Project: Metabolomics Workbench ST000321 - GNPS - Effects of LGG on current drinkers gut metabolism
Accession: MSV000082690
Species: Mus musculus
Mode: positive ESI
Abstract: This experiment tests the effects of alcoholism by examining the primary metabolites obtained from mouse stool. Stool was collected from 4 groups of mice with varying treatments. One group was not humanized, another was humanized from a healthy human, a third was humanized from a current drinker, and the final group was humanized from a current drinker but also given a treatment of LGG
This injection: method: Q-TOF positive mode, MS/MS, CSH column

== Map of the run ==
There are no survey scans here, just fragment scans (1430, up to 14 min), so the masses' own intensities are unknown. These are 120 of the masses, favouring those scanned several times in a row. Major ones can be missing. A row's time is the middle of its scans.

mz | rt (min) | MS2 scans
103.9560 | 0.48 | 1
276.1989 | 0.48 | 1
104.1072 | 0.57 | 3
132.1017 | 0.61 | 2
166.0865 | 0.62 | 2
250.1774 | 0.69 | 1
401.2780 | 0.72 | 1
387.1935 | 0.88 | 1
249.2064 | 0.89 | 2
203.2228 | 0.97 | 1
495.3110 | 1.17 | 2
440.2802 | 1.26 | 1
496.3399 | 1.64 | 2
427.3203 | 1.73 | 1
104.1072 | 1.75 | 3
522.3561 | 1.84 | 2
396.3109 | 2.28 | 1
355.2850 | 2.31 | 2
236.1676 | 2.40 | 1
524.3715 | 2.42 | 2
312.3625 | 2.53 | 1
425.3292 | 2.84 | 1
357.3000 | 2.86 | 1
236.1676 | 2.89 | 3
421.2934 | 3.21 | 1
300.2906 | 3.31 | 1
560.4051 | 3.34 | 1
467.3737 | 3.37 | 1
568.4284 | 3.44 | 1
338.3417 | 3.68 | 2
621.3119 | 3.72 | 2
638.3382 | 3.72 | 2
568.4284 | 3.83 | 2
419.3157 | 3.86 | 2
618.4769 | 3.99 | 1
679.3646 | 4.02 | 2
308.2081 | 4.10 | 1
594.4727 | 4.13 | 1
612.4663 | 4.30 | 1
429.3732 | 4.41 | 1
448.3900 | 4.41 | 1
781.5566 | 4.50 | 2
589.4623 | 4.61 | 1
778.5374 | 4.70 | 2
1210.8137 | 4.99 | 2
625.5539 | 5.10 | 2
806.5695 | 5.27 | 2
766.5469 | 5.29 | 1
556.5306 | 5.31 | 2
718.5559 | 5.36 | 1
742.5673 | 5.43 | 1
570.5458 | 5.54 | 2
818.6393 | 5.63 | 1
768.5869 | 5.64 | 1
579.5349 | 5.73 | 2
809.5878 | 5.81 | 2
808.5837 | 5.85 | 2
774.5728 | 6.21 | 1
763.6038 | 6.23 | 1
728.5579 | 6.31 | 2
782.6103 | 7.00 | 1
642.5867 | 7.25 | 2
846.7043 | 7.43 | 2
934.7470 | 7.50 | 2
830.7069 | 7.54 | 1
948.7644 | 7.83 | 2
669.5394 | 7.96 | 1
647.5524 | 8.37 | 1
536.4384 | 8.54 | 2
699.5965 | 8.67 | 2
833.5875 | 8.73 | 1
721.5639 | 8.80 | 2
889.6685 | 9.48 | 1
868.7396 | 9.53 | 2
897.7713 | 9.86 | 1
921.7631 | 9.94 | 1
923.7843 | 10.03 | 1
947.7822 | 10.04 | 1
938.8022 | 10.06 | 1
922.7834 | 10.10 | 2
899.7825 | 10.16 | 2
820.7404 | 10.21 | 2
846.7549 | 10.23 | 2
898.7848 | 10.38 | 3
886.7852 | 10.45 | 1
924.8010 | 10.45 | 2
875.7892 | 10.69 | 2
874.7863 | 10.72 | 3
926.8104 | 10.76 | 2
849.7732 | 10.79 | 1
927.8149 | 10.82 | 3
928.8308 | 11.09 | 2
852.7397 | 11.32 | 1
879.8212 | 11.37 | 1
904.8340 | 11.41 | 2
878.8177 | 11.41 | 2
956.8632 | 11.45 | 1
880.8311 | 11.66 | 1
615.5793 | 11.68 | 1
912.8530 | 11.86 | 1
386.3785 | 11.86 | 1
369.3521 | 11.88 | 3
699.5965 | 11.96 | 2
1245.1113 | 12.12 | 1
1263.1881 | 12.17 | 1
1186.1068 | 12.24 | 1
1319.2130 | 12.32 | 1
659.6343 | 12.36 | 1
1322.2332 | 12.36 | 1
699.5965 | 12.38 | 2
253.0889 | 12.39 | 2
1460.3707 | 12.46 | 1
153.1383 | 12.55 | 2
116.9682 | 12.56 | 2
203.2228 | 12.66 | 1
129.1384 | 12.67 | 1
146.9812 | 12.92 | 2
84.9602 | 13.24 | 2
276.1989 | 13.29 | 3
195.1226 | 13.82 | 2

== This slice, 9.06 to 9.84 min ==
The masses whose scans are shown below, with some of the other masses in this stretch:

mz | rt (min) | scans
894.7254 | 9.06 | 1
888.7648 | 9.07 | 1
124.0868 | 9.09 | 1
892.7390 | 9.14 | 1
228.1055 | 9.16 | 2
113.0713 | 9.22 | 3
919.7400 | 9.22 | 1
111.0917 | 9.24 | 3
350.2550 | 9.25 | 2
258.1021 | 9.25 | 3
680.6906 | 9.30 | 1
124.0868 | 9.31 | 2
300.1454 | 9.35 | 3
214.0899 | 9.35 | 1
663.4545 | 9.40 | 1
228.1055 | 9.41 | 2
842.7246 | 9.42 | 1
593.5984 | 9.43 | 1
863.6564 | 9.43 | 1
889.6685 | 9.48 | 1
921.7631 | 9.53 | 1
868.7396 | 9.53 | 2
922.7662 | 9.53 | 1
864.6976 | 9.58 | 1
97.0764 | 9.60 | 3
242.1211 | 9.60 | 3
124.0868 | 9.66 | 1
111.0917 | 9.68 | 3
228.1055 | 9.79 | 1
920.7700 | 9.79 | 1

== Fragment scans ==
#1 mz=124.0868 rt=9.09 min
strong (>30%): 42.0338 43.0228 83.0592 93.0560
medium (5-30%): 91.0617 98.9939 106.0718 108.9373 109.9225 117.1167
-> Ion formula C6H10N3+; adduct and structure open.
Assigned peaks:
83.0592 C4H7N2+ (C2H3N lost)
42.0338 C2H4N+ (C4H6N2 lost)

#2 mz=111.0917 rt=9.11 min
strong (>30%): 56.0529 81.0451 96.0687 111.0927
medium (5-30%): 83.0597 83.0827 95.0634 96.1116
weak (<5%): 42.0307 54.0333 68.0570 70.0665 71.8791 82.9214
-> Ion formula C6H11N2+; adduct and structure open.
Assigned peaks:
83.0597 C4H7N2+ (C2H4 lost)
81.0451 C4H5N2+ (C2H6 lost)
54.0333 C3H4N+ (C3H7N lost)

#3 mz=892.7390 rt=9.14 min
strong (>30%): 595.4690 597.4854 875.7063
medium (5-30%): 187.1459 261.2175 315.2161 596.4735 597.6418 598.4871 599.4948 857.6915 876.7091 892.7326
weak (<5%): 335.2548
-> triacylglycerol; TG 54:8; C57H94O6; [M+NH4]+.
Assigned peaks:
892.7326 C57H98NO6+ precursor
875.7063 C57H95O6+ (NH3 lost)
597.4854 C39H65O4+
595.4690 C39H63O4+
315.2161 C17H31O5+

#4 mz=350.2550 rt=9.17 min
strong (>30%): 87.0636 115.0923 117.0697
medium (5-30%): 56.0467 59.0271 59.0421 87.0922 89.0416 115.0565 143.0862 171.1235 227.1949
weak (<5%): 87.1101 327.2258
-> Fragments with one fitting formula: 171.1235 C7H15N4O+, 117.0697 C9H9+.

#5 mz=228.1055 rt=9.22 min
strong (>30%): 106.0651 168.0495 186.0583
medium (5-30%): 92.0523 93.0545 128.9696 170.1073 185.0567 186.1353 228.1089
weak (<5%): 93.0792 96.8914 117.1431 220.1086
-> Likely formula C11H17NO2S ([M+H]+, ion C11H18NO2S+). This scan alone may not settle the call.
Assigned peaks:
186.0583 C8H12NO2S+ (C3H6 lost)
106.0651 C7H8N+
92.0523 C3H10NS+

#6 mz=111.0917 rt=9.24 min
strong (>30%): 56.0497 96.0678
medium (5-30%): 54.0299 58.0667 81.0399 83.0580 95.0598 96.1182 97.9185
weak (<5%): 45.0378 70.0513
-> Ion formula C6H11N2+; adduct and structure open.
Assigned peaks:
95.0598 C5H7N2+ (CH4 lost)
56.0497 C3H6N+ (C3H5N lost)

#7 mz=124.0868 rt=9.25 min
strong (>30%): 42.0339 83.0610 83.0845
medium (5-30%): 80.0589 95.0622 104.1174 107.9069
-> Ion formula probably C6H10N3+.

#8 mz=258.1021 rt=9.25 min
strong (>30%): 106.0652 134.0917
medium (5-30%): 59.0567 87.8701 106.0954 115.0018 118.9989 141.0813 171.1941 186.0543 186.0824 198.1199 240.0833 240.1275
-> Fragments with one fitting formula: 106.0652 C7H8N+.

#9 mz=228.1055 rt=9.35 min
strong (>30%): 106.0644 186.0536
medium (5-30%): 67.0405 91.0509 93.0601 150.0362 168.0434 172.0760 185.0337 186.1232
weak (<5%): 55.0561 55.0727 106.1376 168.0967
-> Ion formula probably C11H18NO2S+. This spectrum alone may not be enough to confirm it.
Assigned peaks:
150.0362 C8H8NS+
106.0644 C7H8N+

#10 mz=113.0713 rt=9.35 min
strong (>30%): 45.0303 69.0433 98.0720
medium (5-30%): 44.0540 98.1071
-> Ion formula probably C5H9N2O+. This scan alone may not settle the call. Much of the strong signal is not assigned to this ion.

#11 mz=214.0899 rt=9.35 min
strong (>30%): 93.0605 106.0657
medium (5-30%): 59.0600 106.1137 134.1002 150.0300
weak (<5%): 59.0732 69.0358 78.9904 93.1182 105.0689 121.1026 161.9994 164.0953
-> Ion formula C10H16NO2S+; adduct and structure open. This scan alone may not settle the call.

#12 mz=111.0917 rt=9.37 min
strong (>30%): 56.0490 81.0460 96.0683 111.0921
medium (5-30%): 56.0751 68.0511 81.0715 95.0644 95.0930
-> Ion formula C6H11N2+; adduct and structure open.
Assigned peaks:
111.0921 C6H11N2+ precursor
56.0490 C3H6N+ (C3H5N lost)

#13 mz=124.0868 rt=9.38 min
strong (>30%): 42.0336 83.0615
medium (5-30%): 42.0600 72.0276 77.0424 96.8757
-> Ion formula C6H10N3+; adduct and structure open.
Assigned peaks:
42.0336 C2H4N+ (C4H6N2 lost)

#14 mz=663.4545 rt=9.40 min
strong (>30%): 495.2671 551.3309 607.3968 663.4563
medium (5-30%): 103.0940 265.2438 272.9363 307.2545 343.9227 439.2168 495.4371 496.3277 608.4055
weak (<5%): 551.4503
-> Ion formula C42H64O4P+; adduct and structure open. This scan alone may not settle the call.

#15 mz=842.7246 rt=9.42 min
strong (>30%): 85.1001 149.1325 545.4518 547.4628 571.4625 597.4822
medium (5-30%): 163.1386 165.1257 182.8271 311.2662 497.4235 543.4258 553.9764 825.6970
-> Likely formula C53H92O6 ([M+NH4]+, ion C53H96NO6+).

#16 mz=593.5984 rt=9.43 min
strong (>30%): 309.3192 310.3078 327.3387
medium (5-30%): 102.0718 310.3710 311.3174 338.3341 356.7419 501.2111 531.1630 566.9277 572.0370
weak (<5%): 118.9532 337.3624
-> Ion formula probably C38H77N2O2+. This scan alone may not settle the call.

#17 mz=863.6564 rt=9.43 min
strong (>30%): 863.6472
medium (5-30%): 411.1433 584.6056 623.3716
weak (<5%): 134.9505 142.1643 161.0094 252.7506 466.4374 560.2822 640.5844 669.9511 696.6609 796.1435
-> Comes out with scan 15, and the two masses fit one molecule, C53H92O6, as [M+NH4]+ there and [M+K]+ here. So this ion is probably C53H92KO6+.

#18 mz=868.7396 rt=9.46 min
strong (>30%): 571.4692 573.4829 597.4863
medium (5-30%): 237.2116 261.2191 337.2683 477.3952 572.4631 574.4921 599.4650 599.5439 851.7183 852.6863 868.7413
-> [M+NH4]+ of TG 52:6, C55H94O6 (rule-based lipid annotation).
Assigned peaks:
868.7413 C55H98NO6+ precursor
599.4650 C38H63O5+
597.4863 C39H65O4+
574.4921 C37H66O4+•
573.4829 C37H65O4+
572.4631 C36H62NO4+
571.4692 C37H63O4+
261.2191 C18H29O+

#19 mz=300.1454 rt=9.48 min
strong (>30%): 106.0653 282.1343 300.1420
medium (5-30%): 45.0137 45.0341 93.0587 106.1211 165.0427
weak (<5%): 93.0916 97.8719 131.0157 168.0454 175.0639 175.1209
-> Losses from the precursor: H2O to 282.1343. Fragments with one fitting formula: 106.0653 C7H8N+.

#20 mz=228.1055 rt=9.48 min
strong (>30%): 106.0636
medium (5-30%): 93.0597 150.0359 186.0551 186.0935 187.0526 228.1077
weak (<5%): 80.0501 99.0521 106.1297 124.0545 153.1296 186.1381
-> Ion formula probably C11H18NO2S+. This spectrum alone may not be enough to confirm it. Much of the strong signal is not assigned to this ion.

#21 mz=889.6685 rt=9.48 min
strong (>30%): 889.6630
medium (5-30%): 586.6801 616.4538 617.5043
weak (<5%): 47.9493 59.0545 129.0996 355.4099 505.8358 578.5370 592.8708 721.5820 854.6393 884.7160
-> Elutes with scan 18, and the two masses fit one molecule, C55H94O6, as [M+NH4]+ there and [M+K]+ here. That would make the ion C55H94KO6+.

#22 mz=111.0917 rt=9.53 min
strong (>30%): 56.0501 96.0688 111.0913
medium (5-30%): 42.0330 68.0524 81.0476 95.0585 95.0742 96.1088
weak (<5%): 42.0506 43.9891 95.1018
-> Ion formula C6H11N2+; adduct and structure open. This scan alone may not settle the call.

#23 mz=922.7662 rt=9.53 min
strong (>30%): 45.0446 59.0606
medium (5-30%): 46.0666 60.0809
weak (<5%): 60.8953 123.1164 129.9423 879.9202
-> Fragments with one fitting formula: 60.0809 C3H10N+, 59.0606 C2H7N2+.

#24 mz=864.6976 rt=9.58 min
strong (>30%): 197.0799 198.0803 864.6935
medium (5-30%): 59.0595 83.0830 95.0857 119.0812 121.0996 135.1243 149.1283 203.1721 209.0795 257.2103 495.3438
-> Fragments with one fitting formula: 149.1283 C6H17N2O2+, 119.0812 C4H11N2O2+, 59.0595 C2H7N2+.

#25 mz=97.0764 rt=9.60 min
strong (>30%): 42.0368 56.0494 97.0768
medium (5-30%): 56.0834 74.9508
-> Ion formula C5H9N2+; adduct and structure open. This scan alone may not settle the call.
Assigned peaks:
56.0494 C3H6N+ (C2H3N lost)

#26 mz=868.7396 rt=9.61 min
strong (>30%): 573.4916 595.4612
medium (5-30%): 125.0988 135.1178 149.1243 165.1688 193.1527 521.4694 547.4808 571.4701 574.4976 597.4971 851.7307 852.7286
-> Ion formula C55H98NO6+; adduct and structure open. Class: Glycerolipids.
Assigned peaks:
851.7307 C55H97NO5+•
571.4701 C37H63O4+
521.4694 C37H61O+

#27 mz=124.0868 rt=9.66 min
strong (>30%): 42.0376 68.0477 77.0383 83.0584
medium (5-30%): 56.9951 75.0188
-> Ion formula C6H10N3+; adduct and structure open. Much of the strong signal is not assigned to this ion.

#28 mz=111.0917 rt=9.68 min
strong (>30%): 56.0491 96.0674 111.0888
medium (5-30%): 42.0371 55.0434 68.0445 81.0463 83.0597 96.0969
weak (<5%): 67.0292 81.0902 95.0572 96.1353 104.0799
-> Ion formula C6H11N2+; adduct and structure open.
Assigned peaks:
83.0597 C4H7N2+ (C2H4 lost)
67.0292 C3H3N2+ (C3H8 lost)
56.0491 C3H6N+ (C3H5N lost)

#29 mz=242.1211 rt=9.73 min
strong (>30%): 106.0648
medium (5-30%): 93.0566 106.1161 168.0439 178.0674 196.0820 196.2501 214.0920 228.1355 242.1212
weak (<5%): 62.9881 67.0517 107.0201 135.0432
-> Ion formula probably C12H20NO2S+. This spectrum alone may not be enough to confirm it.
Assigned peaks:
242.1212 C12H20NO2S+ precursor
178.0674 C10H12NS+
135.0432 C8H7O2+
106.0648 C7H8N+
93.0566 C6H7N+•

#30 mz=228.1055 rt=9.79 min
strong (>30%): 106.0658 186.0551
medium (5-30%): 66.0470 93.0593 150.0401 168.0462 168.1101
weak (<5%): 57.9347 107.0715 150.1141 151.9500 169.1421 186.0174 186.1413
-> Ion formula C11H18NO2S+; adduct and structure open. This scan alone may not settle the call.

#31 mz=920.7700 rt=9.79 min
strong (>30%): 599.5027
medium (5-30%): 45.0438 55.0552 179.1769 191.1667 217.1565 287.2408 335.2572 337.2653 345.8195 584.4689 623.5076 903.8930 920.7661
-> Ion formula C59H102NO6+; adduct and structure open.
Assigned peaks:
920.7661 C59H102NO6+ precursor
623.5076 C37H69NO6+•
335.2572 C21H35O3+
191.1667 C13H21N+•

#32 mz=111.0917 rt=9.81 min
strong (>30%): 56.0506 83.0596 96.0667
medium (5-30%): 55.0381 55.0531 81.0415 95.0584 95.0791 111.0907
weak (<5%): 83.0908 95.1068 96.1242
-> Ion formula probably C6H11N2+. This spectrum alone may not be enough to confirm it. Much of the strong signal is not assigned to this ion.

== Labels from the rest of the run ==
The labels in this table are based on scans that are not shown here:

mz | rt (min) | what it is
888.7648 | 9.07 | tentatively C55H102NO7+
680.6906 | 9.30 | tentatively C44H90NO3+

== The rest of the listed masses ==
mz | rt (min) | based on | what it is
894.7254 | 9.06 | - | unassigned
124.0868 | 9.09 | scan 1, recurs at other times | C6H10N3+ (perhaps background, or a peak's tail)
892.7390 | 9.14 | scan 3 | TG 54:8, C57H94O6 [M+NH4]+
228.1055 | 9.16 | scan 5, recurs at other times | probably C11H17NO2S [M+H]+ (perhaps background, or a peak's tail)
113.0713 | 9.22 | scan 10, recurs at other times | tentatively C5H9N2O+ (the spectrum may be mixed) (perhaps background, or a peak's tail)
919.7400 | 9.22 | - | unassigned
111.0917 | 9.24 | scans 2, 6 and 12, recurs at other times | C6H11N2+ (perhaps background, or a peak's tail)
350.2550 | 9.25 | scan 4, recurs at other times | unassigned (perhaps background, or a peak's tail)
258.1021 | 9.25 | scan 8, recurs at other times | unassigned (perhaps background, or a peak's tail)
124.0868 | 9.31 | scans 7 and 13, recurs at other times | tentatively C6H10N3+ (perhaps background, or a peak's tail)
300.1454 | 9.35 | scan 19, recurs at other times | unassigned (perhaps background, or a peak's tail)
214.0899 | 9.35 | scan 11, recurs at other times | probably C10H16NO2S+ (perhaps background, or a peak's tail)
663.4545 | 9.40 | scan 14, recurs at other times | probably C42H64O4P+ (perhaps background, or a peak's tail)
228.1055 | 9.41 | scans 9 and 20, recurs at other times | tentatively C11H18NO2S+ (perhaps background, or a peak's tail)
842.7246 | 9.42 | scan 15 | probably C53H92O6 [M+NH4]+
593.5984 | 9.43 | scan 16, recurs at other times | tentatively C38H77N2O2+ (perhaps background, or a peak's tail)
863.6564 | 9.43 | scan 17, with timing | probably [M+K]+ of the molecule that gives 842.7246 (C53H92O6)
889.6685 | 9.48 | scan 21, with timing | probably [M+K]+ of the molecule that gives 868.7396 (TG 52:6)
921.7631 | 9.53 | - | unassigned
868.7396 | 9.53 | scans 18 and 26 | TG 52:6, C55H94O6 [M+NH4]+
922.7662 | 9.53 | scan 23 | unassigned
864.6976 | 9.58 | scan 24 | unassigned
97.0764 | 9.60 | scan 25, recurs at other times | probably C5H9N2+ (perhaps background, or a peak's tail)
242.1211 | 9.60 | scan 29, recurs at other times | tentatively C12H20NO2S+ (perhaps background, or a peak's tail)
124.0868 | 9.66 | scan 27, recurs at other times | probably C6H10N3+ (the spectrum may be mixed) (perhaps background, or a peak's tail)
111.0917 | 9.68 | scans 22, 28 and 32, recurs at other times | probably C6H11N2+ (perhaps background, or a peak's tail)
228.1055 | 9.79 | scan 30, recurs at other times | probably C11H18NO2S+ (perhaps background, or a peak's tail)
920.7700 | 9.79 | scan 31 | C59H102NO6+

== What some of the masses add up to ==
- At 9.42 min, 2 masses probably come from one molecule, C53H92O6: 842.7246 [M+NH4]+ and 863.6564 [M+K]+.
- At 9.53 min, 2 masses probably come from one molecule, TG 52:6 (C55H94O6): 868.7396 [M+NH4]+ and 889.6685 [M+K]+.